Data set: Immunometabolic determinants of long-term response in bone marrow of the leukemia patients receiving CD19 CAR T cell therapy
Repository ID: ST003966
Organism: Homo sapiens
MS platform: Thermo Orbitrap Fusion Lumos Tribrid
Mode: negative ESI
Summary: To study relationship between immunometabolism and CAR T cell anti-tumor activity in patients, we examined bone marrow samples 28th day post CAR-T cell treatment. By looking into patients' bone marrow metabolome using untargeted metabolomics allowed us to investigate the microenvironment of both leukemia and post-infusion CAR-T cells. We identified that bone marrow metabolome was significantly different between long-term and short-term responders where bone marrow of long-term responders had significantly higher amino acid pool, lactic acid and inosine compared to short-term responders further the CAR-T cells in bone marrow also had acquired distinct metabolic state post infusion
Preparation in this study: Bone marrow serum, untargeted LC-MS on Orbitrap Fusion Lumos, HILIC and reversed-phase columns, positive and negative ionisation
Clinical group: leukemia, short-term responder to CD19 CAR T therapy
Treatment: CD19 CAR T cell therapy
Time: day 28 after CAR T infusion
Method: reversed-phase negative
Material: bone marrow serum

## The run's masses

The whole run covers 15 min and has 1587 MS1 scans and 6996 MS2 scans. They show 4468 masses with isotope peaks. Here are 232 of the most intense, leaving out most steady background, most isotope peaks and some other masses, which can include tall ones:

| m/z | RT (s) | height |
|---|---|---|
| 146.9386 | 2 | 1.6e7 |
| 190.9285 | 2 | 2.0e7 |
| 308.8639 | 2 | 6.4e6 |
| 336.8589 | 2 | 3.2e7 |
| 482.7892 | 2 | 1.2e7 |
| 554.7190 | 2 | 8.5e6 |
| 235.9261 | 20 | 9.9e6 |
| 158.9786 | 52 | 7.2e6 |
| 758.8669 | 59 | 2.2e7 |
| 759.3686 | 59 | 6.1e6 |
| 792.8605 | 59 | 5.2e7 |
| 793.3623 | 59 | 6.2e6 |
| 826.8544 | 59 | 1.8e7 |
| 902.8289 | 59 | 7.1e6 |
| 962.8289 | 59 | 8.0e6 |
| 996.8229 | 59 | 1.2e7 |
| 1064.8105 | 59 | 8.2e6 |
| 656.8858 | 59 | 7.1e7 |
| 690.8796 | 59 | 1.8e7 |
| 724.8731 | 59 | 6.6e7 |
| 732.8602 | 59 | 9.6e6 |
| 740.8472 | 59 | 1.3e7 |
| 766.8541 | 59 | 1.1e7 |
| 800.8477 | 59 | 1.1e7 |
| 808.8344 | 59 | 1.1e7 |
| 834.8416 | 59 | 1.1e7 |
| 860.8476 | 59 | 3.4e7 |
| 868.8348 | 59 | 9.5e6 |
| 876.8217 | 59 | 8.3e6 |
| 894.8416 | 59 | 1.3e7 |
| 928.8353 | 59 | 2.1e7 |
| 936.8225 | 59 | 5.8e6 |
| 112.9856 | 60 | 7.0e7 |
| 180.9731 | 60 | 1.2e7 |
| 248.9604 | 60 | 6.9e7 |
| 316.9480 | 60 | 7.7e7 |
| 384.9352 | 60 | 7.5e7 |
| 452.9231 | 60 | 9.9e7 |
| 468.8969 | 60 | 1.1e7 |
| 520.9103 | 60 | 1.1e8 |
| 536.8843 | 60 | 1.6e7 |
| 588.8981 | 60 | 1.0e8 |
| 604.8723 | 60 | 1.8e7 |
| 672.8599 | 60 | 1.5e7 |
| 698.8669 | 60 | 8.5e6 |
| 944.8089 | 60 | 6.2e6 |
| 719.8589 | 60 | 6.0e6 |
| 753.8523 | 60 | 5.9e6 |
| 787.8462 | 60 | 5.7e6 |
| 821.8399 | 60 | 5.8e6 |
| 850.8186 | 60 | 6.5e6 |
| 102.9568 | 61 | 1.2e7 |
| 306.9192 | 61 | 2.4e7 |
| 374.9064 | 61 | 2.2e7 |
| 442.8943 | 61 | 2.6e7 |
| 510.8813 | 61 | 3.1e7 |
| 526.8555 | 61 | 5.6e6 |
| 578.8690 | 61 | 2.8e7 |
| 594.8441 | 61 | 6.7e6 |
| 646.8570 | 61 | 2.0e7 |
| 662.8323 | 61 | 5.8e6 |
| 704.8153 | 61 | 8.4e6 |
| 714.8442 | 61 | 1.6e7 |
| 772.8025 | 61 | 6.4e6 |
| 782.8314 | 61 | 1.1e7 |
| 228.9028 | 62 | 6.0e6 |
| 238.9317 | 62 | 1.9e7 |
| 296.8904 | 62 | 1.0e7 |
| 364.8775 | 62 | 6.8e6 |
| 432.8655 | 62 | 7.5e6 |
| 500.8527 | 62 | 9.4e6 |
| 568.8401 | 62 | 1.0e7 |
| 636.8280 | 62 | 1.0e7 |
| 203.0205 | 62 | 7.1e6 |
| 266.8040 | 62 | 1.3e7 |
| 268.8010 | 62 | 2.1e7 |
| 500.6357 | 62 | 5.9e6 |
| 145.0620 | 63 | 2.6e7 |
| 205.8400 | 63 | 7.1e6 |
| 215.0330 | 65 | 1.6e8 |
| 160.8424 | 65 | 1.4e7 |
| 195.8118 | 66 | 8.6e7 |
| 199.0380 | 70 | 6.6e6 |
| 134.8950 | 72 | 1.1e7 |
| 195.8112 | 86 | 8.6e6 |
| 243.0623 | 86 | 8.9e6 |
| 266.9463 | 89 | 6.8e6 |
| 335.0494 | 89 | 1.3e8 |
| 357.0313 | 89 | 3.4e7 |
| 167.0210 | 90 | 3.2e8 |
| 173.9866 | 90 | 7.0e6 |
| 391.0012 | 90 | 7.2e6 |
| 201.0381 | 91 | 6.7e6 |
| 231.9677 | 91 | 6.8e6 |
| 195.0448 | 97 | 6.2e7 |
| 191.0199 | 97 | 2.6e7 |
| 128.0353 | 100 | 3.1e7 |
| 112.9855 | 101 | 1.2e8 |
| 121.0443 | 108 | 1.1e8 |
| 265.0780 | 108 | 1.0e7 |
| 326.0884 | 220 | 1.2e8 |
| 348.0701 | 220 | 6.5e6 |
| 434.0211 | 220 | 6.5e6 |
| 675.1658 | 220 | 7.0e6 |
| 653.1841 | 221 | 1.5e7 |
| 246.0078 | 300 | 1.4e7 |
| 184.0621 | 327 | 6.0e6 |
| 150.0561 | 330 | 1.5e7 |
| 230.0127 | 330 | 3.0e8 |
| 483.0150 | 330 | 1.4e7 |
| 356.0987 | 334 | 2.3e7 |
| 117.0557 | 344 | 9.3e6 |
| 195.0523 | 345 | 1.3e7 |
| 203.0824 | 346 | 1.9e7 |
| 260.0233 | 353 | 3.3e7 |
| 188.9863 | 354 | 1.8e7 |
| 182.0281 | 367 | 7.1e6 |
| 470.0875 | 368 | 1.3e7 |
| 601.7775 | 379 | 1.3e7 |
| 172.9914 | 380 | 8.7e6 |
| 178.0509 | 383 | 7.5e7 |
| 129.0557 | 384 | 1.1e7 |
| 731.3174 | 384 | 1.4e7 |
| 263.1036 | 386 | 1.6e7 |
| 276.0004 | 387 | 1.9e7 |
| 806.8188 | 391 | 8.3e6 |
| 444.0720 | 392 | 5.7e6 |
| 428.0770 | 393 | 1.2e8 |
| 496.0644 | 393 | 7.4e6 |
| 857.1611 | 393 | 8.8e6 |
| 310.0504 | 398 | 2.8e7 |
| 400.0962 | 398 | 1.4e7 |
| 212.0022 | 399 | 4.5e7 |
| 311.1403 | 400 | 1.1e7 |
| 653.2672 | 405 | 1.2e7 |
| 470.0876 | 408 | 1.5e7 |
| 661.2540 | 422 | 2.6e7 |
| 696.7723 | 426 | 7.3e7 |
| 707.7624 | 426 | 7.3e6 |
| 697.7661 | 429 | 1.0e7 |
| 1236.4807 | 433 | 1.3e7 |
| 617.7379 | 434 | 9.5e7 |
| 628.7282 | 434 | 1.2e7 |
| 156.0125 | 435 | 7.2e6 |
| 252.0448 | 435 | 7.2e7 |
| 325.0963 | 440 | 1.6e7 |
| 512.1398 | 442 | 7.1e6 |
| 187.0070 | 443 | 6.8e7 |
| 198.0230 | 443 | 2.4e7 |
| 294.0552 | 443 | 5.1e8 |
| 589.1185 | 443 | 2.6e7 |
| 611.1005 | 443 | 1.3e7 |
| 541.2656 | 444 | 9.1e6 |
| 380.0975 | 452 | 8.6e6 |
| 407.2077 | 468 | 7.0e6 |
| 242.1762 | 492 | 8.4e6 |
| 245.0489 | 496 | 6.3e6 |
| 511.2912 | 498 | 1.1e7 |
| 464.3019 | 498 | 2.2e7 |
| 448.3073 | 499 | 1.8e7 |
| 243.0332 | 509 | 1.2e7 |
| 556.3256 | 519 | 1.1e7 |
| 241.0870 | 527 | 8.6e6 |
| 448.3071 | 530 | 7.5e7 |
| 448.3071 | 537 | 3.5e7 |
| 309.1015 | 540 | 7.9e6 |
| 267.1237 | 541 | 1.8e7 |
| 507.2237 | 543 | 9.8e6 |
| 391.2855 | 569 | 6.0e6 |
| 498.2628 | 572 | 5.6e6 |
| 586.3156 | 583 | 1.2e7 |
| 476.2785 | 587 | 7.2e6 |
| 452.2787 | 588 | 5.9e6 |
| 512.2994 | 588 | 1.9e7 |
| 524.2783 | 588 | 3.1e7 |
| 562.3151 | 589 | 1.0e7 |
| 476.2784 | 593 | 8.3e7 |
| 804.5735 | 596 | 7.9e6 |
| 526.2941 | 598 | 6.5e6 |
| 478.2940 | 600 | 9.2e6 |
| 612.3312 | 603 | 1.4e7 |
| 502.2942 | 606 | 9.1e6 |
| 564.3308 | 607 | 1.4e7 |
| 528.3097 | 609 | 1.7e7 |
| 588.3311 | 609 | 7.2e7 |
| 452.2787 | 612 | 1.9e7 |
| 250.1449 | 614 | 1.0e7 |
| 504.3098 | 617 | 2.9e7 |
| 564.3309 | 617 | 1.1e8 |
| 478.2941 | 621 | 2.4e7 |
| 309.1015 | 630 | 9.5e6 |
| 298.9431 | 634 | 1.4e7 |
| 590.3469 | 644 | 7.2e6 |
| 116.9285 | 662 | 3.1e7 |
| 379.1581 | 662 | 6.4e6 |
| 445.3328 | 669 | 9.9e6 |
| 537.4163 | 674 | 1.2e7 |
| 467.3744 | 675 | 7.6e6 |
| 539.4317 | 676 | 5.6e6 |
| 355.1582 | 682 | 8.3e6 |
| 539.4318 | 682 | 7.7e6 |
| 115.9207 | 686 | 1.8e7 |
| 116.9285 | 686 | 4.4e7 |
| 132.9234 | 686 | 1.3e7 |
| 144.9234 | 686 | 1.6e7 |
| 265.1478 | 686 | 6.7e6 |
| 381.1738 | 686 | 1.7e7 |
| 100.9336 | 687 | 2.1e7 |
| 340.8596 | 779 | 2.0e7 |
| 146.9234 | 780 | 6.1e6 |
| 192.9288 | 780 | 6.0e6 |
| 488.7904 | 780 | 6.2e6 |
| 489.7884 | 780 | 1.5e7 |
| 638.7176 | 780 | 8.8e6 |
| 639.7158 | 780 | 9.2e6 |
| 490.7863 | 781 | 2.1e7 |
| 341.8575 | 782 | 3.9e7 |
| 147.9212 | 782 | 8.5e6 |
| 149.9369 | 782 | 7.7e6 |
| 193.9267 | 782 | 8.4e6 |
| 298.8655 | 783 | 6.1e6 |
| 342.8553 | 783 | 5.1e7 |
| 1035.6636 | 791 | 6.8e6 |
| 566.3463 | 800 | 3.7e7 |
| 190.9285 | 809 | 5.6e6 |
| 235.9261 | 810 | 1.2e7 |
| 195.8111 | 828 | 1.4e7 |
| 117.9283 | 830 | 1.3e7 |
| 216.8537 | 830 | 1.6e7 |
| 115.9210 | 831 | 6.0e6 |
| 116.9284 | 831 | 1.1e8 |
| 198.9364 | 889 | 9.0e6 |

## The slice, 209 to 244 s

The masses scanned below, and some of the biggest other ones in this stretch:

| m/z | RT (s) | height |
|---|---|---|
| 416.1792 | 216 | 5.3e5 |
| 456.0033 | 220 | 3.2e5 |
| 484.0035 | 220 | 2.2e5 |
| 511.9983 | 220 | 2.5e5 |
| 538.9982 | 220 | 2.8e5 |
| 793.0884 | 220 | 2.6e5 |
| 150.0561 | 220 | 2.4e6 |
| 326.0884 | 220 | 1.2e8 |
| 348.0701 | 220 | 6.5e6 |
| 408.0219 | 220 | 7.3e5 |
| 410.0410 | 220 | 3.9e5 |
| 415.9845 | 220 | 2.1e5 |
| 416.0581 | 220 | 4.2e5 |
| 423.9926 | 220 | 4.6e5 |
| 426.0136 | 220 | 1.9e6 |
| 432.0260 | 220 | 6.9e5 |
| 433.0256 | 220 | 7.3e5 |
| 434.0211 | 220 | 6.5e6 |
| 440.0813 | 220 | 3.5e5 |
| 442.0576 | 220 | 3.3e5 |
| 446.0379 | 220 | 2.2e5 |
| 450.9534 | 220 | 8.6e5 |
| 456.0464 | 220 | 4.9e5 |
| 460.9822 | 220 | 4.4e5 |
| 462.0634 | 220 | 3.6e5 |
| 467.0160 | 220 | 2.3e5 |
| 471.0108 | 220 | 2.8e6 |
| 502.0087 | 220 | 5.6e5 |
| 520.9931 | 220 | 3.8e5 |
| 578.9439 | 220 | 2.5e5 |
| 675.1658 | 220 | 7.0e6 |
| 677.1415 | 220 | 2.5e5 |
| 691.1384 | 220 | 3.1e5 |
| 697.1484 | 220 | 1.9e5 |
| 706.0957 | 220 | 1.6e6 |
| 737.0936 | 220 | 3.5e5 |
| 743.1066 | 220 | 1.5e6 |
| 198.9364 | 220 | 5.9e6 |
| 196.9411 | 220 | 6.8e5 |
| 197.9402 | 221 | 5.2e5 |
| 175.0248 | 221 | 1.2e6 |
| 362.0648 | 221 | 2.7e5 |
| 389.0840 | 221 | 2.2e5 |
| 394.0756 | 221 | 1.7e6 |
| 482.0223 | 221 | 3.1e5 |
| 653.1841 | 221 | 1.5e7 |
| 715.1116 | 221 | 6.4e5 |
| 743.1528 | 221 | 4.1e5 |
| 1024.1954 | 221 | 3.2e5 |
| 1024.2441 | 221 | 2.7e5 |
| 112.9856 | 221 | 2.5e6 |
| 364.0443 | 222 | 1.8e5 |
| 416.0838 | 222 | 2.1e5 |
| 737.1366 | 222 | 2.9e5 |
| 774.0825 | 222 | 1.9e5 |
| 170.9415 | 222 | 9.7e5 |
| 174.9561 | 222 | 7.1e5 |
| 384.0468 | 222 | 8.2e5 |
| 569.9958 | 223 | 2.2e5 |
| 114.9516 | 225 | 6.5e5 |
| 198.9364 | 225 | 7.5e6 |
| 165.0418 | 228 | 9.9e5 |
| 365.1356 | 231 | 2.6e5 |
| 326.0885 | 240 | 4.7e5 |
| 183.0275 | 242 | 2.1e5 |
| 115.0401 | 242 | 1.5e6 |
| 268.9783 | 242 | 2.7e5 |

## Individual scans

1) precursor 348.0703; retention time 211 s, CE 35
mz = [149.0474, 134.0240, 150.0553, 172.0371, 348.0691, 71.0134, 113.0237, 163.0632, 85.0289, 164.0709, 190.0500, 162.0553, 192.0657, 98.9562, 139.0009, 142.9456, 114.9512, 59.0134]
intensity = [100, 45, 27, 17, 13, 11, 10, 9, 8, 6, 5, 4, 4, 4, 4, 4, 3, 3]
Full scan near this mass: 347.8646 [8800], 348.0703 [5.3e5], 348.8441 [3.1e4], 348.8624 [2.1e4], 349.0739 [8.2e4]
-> Acetaminophen glucuronide, CC(=O)Nc1ccc(OC2OC(C(=O)O)C(O)C(O)C2O)cc1 or a close isomer (C14H17NO8, [M+Na-2H]-). This ion alone may not settle the call.
Peak assignments: 348.0691 = precursor; 190.0500 = C10H8NO3-; 172.0371 = C8H7NNaO2-; 164.0709 = C9H10NO2-; 162.0553 = C9H8NO2-; 150.0553 = C8H8NO2-; 149.0474 = C8H7NO2-•; 134.0240 = C7H4NO2-; 113.0237 = C5H5O3-; 85.0289 = C4H5O2-; 71.0134 = C3H3O2-

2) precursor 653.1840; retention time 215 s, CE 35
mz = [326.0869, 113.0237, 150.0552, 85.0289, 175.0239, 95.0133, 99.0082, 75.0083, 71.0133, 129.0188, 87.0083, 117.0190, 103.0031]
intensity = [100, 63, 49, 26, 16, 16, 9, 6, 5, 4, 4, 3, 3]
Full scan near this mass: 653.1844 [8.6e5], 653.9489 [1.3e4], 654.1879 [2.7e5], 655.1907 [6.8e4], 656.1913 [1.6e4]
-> Comes out with scan 1, and together they fit one molecule, C14H17NO8, as [M+Na-2H]- there and [2M-H]- here. The ion is then C28H33N2O16-.
Peak assignments: 326.0869 = C14H16NO8-; 175.0239 = C6H7O6-; 150.0552 = C8H8NO2-; 113.0237 = C5H5O3-; 99.0082 = C4H3O3-; 95.0133 = C5H3O2-; 85.0289 = C4H5O2-; 75.0083 = C2H3O3-; 71.0133 = C3H3O2-

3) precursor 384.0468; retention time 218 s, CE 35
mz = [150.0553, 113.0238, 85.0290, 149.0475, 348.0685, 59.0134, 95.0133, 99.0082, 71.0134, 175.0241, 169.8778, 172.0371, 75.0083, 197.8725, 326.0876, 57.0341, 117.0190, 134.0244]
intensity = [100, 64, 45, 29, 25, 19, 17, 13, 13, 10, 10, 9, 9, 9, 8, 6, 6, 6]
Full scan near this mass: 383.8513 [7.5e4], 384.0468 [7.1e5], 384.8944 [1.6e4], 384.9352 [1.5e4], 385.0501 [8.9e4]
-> Neutral losses: HCl to 348.0685.

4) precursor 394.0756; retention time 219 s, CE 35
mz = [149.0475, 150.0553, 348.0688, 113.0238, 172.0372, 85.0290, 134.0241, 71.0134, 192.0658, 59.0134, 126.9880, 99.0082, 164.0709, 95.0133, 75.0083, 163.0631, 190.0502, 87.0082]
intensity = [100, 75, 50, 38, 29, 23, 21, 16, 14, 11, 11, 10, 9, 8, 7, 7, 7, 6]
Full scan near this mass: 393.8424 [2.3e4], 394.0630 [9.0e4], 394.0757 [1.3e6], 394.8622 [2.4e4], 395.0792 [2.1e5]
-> Elutes with scan 1, and together they fit one molecule, C14H17NO8, as [M+Na-2H]- there and [M-H+HCOONa]- here. The ion is then C15H17NNaO10-.
Peak assignments: 348.0688 = C14H15NNaO8-; 192.0658 = C10H10NO3-; 190.0502 = C10H8NO3-; 172.0372 = C8H7NNaO2-; 164.0709 = C9H10NO2-; 150.0553 = C8H8NO2-; 149.0475 = C8H7NO2-•; 134.0241 = C7H4NO2-; 113.0238 = C5H5O3-; 99.0082 = C4H3O3-; 95.0133 = C5H3O2-; 87.0082 = C3H3O3-; 85.0290 = C4H5O2-; 75.0083 = C2H3O3-; 71.0134 = C3H3O2-; 59.0134 = C2H3O2-

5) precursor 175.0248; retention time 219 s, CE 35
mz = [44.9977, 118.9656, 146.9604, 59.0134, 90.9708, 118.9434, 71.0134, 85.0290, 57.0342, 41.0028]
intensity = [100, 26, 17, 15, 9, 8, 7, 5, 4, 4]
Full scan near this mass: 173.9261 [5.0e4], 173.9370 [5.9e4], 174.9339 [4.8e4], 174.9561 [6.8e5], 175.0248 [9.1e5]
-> Composition C6H7O6-; not identified further.
Peak assignments: 85.0290 = C4H5O2-; 71.0134 = C3H3O2-; 59.0134 = C2H3O2-; 44.9977 = CHO2-

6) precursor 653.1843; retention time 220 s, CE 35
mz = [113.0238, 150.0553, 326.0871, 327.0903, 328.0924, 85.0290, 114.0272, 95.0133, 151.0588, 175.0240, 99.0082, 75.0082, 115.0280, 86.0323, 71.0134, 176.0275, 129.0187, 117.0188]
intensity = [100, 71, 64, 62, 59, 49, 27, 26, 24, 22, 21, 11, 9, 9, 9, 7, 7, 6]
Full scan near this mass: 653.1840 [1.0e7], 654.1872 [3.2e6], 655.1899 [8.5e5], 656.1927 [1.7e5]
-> Appears at about the same time as scan 1, and the two masses fit one molecule, C14H17NO8, as [M+Na-2H]- there and [2M-H]- here. The ion is then C28H33N2O16-.
Peak assignments: 328.0924 = C18H16O6-•; 326.0871 = C14H16NO8-; 175.0240 = C6H7O6-; 150.0553 = C8H8NO2-; 129.0187 = C5H5O4-; 117.0188 = C4H5O4-; 113.0238 = C5H5O3-; 99.0082 = C4H3O3-; 95.0133 = C5H3O2-; 85.0290 = C4H5O2-; 75.0082 = C2H3O3-; 71.0134 = C3H3O2-

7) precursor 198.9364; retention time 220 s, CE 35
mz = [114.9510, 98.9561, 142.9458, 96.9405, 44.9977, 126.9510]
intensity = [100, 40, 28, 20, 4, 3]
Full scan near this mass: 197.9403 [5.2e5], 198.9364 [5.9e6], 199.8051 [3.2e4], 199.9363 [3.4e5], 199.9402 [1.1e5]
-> Reads as inorganic or metal-containing ion.

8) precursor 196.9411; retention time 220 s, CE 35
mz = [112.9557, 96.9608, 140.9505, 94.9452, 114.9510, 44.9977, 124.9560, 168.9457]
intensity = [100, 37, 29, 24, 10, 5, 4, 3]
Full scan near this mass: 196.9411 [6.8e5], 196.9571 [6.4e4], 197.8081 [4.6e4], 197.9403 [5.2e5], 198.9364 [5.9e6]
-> Reads as inorganic or metal-containing ion.

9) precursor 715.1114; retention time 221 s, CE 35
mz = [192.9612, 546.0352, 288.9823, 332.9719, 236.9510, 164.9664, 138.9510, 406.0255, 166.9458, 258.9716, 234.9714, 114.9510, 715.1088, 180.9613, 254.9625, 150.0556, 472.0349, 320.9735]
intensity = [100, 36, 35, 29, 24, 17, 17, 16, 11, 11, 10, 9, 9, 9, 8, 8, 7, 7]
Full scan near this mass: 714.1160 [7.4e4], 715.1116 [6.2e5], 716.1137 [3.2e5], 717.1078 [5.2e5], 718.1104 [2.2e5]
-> No confident match or formula.

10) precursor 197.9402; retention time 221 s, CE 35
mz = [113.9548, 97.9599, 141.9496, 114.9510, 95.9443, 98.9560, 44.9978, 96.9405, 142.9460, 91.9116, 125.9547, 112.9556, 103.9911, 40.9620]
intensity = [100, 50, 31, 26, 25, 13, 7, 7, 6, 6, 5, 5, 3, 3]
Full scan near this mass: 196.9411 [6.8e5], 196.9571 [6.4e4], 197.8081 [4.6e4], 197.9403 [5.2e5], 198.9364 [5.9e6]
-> Reads as inorganic or metal-containing ion.

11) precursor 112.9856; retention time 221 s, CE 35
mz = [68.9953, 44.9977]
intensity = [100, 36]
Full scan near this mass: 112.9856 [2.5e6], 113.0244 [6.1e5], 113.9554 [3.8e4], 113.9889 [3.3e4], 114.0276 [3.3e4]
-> [M-H]- of C2HF3O2, probably Trifluoroacetic acid, O=C(O)C(F)(F)F.
Structure candidates for C2HF3O2 [M-H]-, most likely first: Trifluoroacetic acid, O=C(O)C(F)(F)F (81%); none of these (19%)
Peak assignments: 68.9953 = CF3-

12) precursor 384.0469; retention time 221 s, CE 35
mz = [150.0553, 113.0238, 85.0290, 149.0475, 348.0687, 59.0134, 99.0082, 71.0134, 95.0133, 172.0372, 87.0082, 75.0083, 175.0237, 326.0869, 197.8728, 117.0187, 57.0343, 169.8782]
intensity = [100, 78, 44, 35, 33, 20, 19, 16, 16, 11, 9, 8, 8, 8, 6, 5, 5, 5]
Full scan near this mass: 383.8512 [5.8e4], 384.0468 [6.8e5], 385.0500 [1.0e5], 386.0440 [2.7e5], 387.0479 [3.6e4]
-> Neutral losses: HCl to 348.0687.

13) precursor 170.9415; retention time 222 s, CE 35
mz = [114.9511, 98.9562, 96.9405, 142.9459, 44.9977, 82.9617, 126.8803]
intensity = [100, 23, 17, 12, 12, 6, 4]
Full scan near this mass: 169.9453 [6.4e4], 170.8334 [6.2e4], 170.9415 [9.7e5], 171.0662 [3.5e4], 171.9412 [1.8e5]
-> Reads as inorganic or metal-containing ion.

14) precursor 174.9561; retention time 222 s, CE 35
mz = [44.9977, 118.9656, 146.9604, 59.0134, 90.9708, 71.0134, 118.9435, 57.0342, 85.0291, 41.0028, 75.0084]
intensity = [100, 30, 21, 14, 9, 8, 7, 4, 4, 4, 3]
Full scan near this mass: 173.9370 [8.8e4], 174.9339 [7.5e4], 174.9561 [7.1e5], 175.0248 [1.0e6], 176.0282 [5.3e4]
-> Reads as inorganic or metal-containing ion. The spectrum may be mixed.

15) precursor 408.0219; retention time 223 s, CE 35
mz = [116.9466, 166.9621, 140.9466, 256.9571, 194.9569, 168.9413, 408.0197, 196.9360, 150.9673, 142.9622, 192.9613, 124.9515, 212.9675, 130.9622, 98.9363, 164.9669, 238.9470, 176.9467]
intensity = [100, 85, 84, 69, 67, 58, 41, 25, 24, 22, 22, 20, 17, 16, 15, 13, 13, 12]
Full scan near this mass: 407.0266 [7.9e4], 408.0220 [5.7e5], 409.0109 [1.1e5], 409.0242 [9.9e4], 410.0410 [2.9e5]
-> Reads as inorganic or metal-containing ion.

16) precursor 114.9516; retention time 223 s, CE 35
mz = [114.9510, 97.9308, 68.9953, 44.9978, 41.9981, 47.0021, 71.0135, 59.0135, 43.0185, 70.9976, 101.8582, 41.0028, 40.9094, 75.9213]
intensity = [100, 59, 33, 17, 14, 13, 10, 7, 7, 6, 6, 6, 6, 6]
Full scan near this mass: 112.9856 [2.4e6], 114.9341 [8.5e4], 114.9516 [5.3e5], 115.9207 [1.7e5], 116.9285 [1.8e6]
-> No annotation.

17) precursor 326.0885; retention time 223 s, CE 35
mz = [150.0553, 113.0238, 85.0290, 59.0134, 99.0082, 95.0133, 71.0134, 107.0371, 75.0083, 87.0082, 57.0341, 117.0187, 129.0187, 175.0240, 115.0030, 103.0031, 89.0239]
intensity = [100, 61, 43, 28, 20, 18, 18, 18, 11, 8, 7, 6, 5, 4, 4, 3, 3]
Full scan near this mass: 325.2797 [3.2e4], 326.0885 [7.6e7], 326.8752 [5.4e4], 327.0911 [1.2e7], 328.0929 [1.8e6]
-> This mass peaks at the same time as that of scan 1, and together they fit one molecule, C14H17NO8, as [M+Na-2H]- there and [M-H]- here. Putatively Acetaminophen glucuronide (C14H17NO8, [M-H]-): CC(=O)Nc1ccc(OC2OC(C(=O)O)C(O)C(O)C2O)cc1 Stereochemistry is not determined.
Peak assignments: 175.0240 = C6H7O6-; 150.0553 = C8H8NO2-; 129.0187 = C5H5O4-; 117.0187 = C4H5O4-; 115.0030 = C4H3O4-; 113.0238 = C5H5O3-; 107.0371 = C6H5NO-•; 103.0031 = C3H3O4-; 99.0082 = C4H3O3-; 95.0133 = C5H3O2-; 89.0239 = C3H5O3-; 87.0082 = C3H3O3-; 85.0290 = C4H5O2-; 75.0083 = C2H3O3-; 71.0134 = C3H3O2-; 59.0134 = C2H3O2-; 57.0341 = C3H5O-

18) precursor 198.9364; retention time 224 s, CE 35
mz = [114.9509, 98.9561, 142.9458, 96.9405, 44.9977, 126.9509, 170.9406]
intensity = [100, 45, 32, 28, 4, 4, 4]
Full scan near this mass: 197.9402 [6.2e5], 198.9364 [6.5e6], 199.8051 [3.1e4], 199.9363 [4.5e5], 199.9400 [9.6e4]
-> Reads as inorganic or metal-containing ion.

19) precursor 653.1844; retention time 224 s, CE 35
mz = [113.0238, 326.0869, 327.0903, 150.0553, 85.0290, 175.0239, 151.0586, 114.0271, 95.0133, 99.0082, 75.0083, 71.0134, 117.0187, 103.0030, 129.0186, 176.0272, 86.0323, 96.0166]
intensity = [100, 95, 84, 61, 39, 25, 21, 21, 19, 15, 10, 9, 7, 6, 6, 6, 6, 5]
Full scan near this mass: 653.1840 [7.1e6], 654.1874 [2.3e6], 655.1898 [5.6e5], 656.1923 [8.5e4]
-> This mass peaks at the same time as that of scan 1, and together they fit one molecule, C14H17NO8, as [M+Na-2H]- there and [2M-H]- here. That would make the ion C28H33N2O16-.
Peak assignments: 326.0869 = C14H16NO8-; 175.0239 = C6H7O6-; 150.0553 = C8H8NO2-; 129.0186 = C5H5O4-; 117.0187 = C4H5O4-; 113.0238 = C5H5O3-; 103.0030 = C3H3O4-; 99.0082 = C4H3O3-; 95.0133 = C5H3O2-; 85.0290 = C4H5O2-; 75.0083 = C2H3O3-; 71.0134 = C3H3O2-

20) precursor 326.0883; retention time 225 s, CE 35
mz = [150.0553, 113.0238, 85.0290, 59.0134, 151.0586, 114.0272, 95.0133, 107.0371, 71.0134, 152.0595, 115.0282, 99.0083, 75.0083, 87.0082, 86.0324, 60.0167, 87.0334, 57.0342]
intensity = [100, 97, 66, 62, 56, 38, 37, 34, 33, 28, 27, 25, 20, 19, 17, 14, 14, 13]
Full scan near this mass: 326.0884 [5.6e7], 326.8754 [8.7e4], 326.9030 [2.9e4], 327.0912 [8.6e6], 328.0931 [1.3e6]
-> This mass peaks at the same time as that of scan 1, and the two masses fit one molecule, C14H17NO8, as [M+Na-2H]- there and [M-H]- here. Formula C14H17NO8, ion [M-H]-. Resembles Acetaminophen glucuronide (CC(=O)Nc1ccc(OC2OC(C(=O)O)C(O)C(O)C2O)cc1) but not peak for peak; possibly an isomer.
Peak assignments: 150.0553 = C8H8NO2-; 113.0238 = C5H5O3-; 107.0371 = C6H5NO-•; 99.0083 = C4H3O3-; 95.0133 = C5H3O2-; 87.0082 = C3H3O3-; 85.0290 = C4H5O2-; 75.0083 = C2H3O3-; 71.0134 = C3H3O2-; 59.0134 = C2H3O2-; 57.0342 = C3H5O-

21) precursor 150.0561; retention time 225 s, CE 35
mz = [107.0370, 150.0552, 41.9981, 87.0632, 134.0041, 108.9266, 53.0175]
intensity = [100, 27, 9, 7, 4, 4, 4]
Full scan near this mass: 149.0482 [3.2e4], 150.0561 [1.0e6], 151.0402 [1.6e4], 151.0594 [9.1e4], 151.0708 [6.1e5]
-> This mass peaks at the same time as that of scan 1, whose fragments include this mass, so it may be a piece broken off in the ion source. Without that clue: Composition C8H8NO2-; not identified further.
Peak assignments: 150.0552 = precursor; 107.0370 = C6H5NO-•; 41.9981 = CNO-

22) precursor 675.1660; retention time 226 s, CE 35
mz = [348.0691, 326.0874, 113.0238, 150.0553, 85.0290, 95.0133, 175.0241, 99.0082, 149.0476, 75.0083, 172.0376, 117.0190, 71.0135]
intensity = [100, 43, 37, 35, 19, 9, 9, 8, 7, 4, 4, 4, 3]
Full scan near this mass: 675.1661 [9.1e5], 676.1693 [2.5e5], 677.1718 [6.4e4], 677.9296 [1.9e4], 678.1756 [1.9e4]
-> This mass peaks at the same time as that of scan 1, and the two masses fit one molecule, C14H17NO8, as [M+Na-2H]- there and [2M+Na-2H]- here. So this ion is probably C28H32N2NaO16-.
Peak assignments: 348.0691 = C14H15NNaO8-; 326.0874 = C15H15N2NaO5-•; 175.0241 = C6H7O6-; 150.0553 = C8H8NO2-; 113.0238 = C5H5O3-; 99.0082 = C4H3O3-; 95.0133 = C5H3O2-; 85.0290 = C4H5O2-

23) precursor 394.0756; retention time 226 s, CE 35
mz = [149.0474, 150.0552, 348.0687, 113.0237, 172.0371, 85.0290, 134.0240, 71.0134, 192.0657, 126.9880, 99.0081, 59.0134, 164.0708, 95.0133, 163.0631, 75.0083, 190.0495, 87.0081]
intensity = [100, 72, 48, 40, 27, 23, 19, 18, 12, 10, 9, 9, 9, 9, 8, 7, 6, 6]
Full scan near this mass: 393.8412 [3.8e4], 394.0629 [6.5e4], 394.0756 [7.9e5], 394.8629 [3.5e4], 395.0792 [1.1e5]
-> This mass peaks at the same time as that of scan 1, and together they fit one molecule, C14H17NO8, as [M+Na-2H]- there and [M-H+HCOONa]- here. The ion is then C15H17NNaO10-.
Peak assignments: 348.0687 = C14H15NNaO8-; 192.0657 = C10H10NO3-; 190.0495 = C10H8NO3-; 172.0371 = C8H7NNaO2-; 164.0708 = C9H10NO2-; 150.0552 = C8H8NO2-; 149.0474 = C8H7NO2-•; 134.0240 = C7H4NO2-; 113.0237 = C5H5O3-; 99.0081 = C4H3O3-; 95.0133 = C5H3O2-; 87.0081 = C3H3O3-; 85.0290 = C4H5O2-; 75.0083 = C2H3O3-; 71.0134 = C3H3O2-; 59.0134 = C2H3O2-

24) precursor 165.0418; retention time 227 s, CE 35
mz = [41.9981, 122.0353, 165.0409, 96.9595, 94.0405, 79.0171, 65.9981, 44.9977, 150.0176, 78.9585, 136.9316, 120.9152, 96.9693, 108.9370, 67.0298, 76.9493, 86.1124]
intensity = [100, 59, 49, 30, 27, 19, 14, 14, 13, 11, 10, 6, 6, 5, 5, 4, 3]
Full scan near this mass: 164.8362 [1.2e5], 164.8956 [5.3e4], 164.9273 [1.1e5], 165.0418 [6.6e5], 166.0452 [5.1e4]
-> Composition C6H5N4O2-; not identified further.
Peak assignments: 165.0409 = precursor; 122.0353 = C5H4N3O-; 94.0405 = C4H4N3-; 79.0171 = C3HN3-•; 67.0298 = C3H3N2-; 65.9981 = C3NO-; 44.9977 = CHO2-; 41.9981 = CNO-

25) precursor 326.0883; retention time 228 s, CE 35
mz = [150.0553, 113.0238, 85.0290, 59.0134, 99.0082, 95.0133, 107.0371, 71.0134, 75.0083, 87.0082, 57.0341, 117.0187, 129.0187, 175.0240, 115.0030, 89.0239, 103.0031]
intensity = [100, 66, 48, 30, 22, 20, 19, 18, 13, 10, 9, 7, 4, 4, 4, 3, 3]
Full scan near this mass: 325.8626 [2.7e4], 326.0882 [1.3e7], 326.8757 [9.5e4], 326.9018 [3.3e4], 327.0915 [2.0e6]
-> This mass peaks at the same time as that of scan 1, and the two masses fit one molecule, C14H17NO8, as [M+Na-2H]- there and [M-H]- here. Level 2: Acetaminophen glucuronide | C14H17NO8 | [M-H]- | CC(=O)Nc1ccc(OC2OC(C(=O)O)C(O)C(O)C2O)cc1 Isomers are not excluded.
Peak assignments: 175.0240 = C6H7O6-; 150.0553 = C8H8NO2-; 129.0187 = C5H5O4-; 117.0187 = C4H5O4-; 115.0030 = C4H3O4-; 113.0238 = C5H5O3-; 107.0371 = C6H5NO-•; 103.0031 = C3H3O4-; 99.0082 = C4H3O3-; 95.0133 = C5H3O2-; 89.0239 = C3H5O3-; 87.0082 = C3H3O3-; 85.0290 = C4H5O2-; 75.0083 = C2H3O3-; 71.0134 = C3H3O2-; 59.0134 = C2H3O2-; 57.0341 = C3H5O-

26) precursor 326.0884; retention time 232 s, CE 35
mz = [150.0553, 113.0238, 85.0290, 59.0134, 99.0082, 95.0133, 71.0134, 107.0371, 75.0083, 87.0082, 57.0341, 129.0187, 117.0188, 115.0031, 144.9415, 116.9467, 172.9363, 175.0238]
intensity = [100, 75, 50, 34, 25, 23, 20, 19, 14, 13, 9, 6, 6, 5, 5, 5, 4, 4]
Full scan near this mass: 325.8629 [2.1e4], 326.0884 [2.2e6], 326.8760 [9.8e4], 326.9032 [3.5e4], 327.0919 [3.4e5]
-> This mass peaks at the same time as that of scan 1, and together they fit one molecule, C14H17NO8, as [M+Na-2H]- there and [M-H]- here. Neutral formula C14H17NO8 ([M-H]-); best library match Acetaminophen glucuronide, SMILES CC(=O)Nc1ccc(OC2OC(C(=O)O)C(O)C(O)C2O)cc1. Isomers are not excluded.
Peak assignments: 175.0238 = C6H7O6-; 150.0553 = C8H8NO2-; 129.0187 = C5H5O4-; 117.0188 = C4H5O4-; 115.0031 = C4H3O4-; 113.0238 = C5H5O3-; 107.0371 = C6H5NO-•; 99.0082 = C4H3O3-; 95.0133 = C5H3O2-; 87.0082 = C3H3O3-; 85.0290 = C4H5O2-; 75.0083 = C2H3O3-; 71.0134 = C3H3O2-; 59.0134 = C2H3O2-; 57.0341 = C3H5O-

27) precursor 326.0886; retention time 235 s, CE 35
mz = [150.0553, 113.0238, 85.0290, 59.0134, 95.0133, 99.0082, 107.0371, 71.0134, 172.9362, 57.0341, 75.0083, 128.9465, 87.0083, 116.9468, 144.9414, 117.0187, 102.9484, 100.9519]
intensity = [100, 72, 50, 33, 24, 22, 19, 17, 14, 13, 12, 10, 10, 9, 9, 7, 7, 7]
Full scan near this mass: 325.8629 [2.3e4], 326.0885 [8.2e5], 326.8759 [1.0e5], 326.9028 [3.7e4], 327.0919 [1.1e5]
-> This mass peaks at the same time as that of scan 1, and together they fit one molecule, C14H17NO8, as [M+Na-2H]- there and [M-H]- here. Neutral formula C14H17NO8 ([M-H]-); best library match Acetaminophen glucuronide, SMILES CC(=O)Nc1ccc(OC2OC(C(=O)O)C(O)C(O)C2O)cc1. No standard was run, so an isomer is possible.
Peak assignments: 150.0553 = C8H8NO2-; 117.0187 = C4H5O4-; 113.0238 = C5H5O3-; 107.0371 = C6H5NO-•; 99.0082 = C4H3O3-; 95.0133 = C5H3O2-; 87.0083 = C3H3O3-; 85.0290 = C4H5O2-; 75.0083 = C2H3O3-; 71.0134 = C3H3O2-; 59.0134 = C2H3O2-; 57.0341 = C3H5O-

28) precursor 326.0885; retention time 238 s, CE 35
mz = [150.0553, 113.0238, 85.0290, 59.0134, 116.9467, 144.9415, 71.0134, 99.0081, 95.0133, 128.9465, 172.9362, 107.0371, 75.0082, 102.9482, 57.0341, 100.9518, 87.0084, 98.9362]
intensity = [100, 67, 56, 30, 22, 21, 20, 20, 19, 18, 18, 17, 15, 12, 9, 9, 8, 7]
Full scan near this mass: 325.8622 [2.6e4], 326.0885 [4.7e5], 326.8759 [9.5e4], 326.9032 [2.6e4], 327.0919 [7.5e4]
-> Formula C14H17NO8, ion [M-H]-. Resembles Acetaminophen glucuronide (CC(=O)Nc1ccc(OC2OC(C(=O)O)C(O)C(O)C2O)cc1) but not peak for peak; possibly an isomer.
Peak assignments: 150.0553 = C8H8NO2-; 113.0238 = C5H5O3-; 107.0371 = C6H5NO-•; 99.0081 = C4H3O3-; 95.0133 = C5H3O2-; 87.0084 = C3H3O3-; 85.0290 = C4H5O2-; 75.0082 = C2H3O3-; 71.0134 = C3H3O2-; 59.0134 = C2H3O2-; 57.0341 = C3H5O-

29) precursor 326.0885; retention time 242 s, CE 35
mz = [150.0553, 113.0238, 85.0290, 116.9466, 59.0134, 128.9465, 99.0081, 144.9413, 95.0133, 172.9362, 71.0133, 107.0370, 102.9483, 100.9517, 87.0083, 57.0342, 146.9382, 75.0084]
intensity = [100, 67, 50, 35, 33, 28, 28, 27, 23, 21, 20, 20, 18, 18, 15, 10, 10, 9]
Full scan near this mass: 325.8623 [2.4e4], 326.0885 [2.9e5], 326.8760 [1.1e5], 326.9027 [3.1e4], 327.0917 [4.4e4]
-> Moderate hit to Acetaminophen glucuronide, CC(=O)Nc1ccc(OC2OC(C(=O)O)C(O)C(O)C2O)cc1; C14H17NO8 as [M-H]-. The formula is firmer than the structure.
Peak assignments: 150.0553 = C8H8NO2-; 113.0238 = C5H5O3-; 107.0370 = C6H5NO-•; 99.0081 = C4H3O3-; 95.0133 = C5H3O2-; 87.0083 = C3H3O3-; 85.0290 = C4H5O2-; 71.0133 = C3H3O2-; 59.0134 = C2H3O2-

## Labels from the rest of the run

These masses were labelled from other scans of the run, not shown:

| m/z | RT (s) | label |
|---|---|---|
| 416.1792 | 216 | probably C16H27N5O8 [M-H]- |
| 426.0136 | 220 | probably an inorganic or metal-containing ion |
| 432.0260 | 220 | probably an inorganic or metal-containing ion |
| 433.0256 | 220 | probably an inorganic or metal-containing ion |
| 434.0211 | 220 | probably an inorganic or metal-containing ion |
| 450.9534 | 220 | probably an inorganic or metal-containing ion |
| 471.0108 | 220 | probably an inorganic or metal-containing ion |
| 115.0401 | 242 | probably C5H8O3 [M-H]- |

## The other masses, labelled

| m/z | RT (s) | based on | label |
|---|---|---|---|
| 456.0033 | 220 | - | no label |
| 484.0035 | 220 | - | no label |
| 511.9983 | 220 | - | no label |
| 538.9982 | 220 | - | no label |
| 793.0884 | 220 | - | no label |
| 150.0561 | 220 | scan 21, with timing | C8H8NO2-, probably an in-source fragment of the molecule that gives 326.0884 (putatively Acetaminophen glucuronide or an isomer) |
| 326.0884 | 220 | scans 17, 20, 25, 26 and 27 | putatively Acetaminophen glucuronide or an isomer, C14H17NO8 [M-H]- |
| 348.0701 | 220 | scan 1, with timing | probably [M+Na-2H]- of the molecule that gives 326.0884 (putatively Acetaminophen glucuronide or an isomer) |
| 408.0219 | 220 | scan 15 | probably an inorganic or metal-containing ion |
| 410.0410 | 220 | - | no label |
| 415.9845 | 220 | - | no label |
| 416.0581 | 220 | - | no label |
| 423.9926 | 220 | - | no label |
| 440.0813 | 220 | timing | probably [M+CF3COO]- of the molecule that gives 326.0884 (putatively Acetaminophen glucuronide or an isomer) |
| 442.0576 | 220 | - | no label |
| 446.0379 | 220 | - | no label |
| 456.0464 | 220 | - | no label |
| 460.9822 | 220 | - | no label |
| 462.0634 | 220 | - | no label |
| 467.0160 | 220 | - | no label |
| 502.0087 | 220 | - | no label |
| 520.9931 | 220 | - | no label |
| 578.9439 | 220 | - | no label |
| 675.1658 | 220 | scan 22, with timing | probably [2M+Na-2H]- of the molecule that gives 326.0884 (putatively Acetaminophen glucuronide or an isomer) |
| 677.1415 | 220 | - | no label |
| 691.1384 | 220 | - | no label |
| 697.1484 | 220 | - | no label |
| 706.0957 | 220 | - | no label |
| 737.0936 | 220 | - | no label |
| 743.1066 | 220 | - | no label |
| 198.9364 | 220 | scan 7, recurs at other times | probably an inorganic or metal-containing ion (perhaps background, or a peak's tail) |
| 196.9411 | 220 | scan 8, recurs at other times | probably an inorganic or metal-containing ion (perhaps background, or a peak's tail) |
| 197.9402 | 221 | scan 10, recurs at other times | probably an inorganic or metal-containing ion (perhaps background, or a peak's tail) |
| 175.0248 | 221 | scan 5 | C6H7O6- |
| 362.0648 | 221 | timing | probably [M+Cl]- of the molecule that gives 326.0884 (putatively Acetaminophen glucuronide or an isomer) |
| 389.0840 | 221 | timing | probably [M+NO3]- of the molecule that gives 326.0884 (putatively Acetaminophen glucuronide or an isomer) |
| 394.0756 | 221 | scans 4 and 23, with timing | probably [M-H+HCOONa]- of the molecule that gives 326.0884 (putatively Acetaminophen glucuronide or an isomer) |
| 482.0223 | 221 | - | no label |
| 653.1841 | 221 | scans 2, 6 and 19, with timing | probably [2M-H]- of the molecule that gives 326.0884 (putatively Acetaminophen glucuronide or an isomer) |
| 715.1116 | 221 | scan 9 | no label |
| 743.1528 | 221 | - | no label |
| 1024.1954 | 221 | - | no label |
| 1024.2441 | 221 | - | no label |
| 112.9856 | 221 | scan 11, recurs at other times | likely Trifluoroacetic acid, C2HF3O2 [M-H]-, usually a lab contaminant (perhaps background, or a peak's tail) |
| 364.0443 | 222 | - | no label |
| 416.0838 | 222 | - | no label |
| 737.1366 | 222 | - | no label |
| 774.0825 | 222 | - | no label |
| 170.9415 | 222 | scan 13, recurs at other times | probably an inorganic or metal-containing ion (perhaps background, or a peak's tail) |
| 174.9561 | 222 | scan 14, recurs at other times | probably an inorganic or metal-containing ion (perhaps background, or a peak's tail) |
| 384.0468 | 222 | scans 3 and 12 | no label |
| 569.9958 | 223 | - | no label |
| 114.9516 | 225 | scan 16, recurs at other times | no label (perhaps background, or a peak's tail) |
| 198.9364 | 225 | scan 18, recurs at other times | probably an inorganic or metal-containing ion (perhaps background, or a peak's tail) |
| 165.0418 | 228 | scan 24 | C6H5N4O2- |
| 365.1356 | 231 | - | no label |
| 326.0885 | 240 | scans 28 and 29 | tentatively Acetaminophen glucuronide or an isomer, C14H17NO8 [M-H]- |
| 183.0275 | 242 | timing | probably [M-H+HCOONa]- of the molecule that gives 115.0401 (C5H8O3) |
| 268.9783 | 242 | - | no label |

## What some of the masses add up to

- At 220 s, 9 masses probably come from one molecule, putatively Acetaminophen glucuronide or an isomer (C14H17NO8): 326.0884 [M-H]-, 362.0648 [M+Cl]-, 389.0840 [M+NO3]-, 348.0701 [M+Na-2H]-, 394.0756 [M-H+HCOONa]-, 440.0813 [M+CF3COO]-, 653.1841 [2M-H]-, 675.1658 [2M+Na-2H]- and 150.0561 fragment.
- At 242 s, 2 masses probably come from one molecule, C5H8O3: 115.0401 [M-H]- and 183.0275 [M-H+HCOONa]-.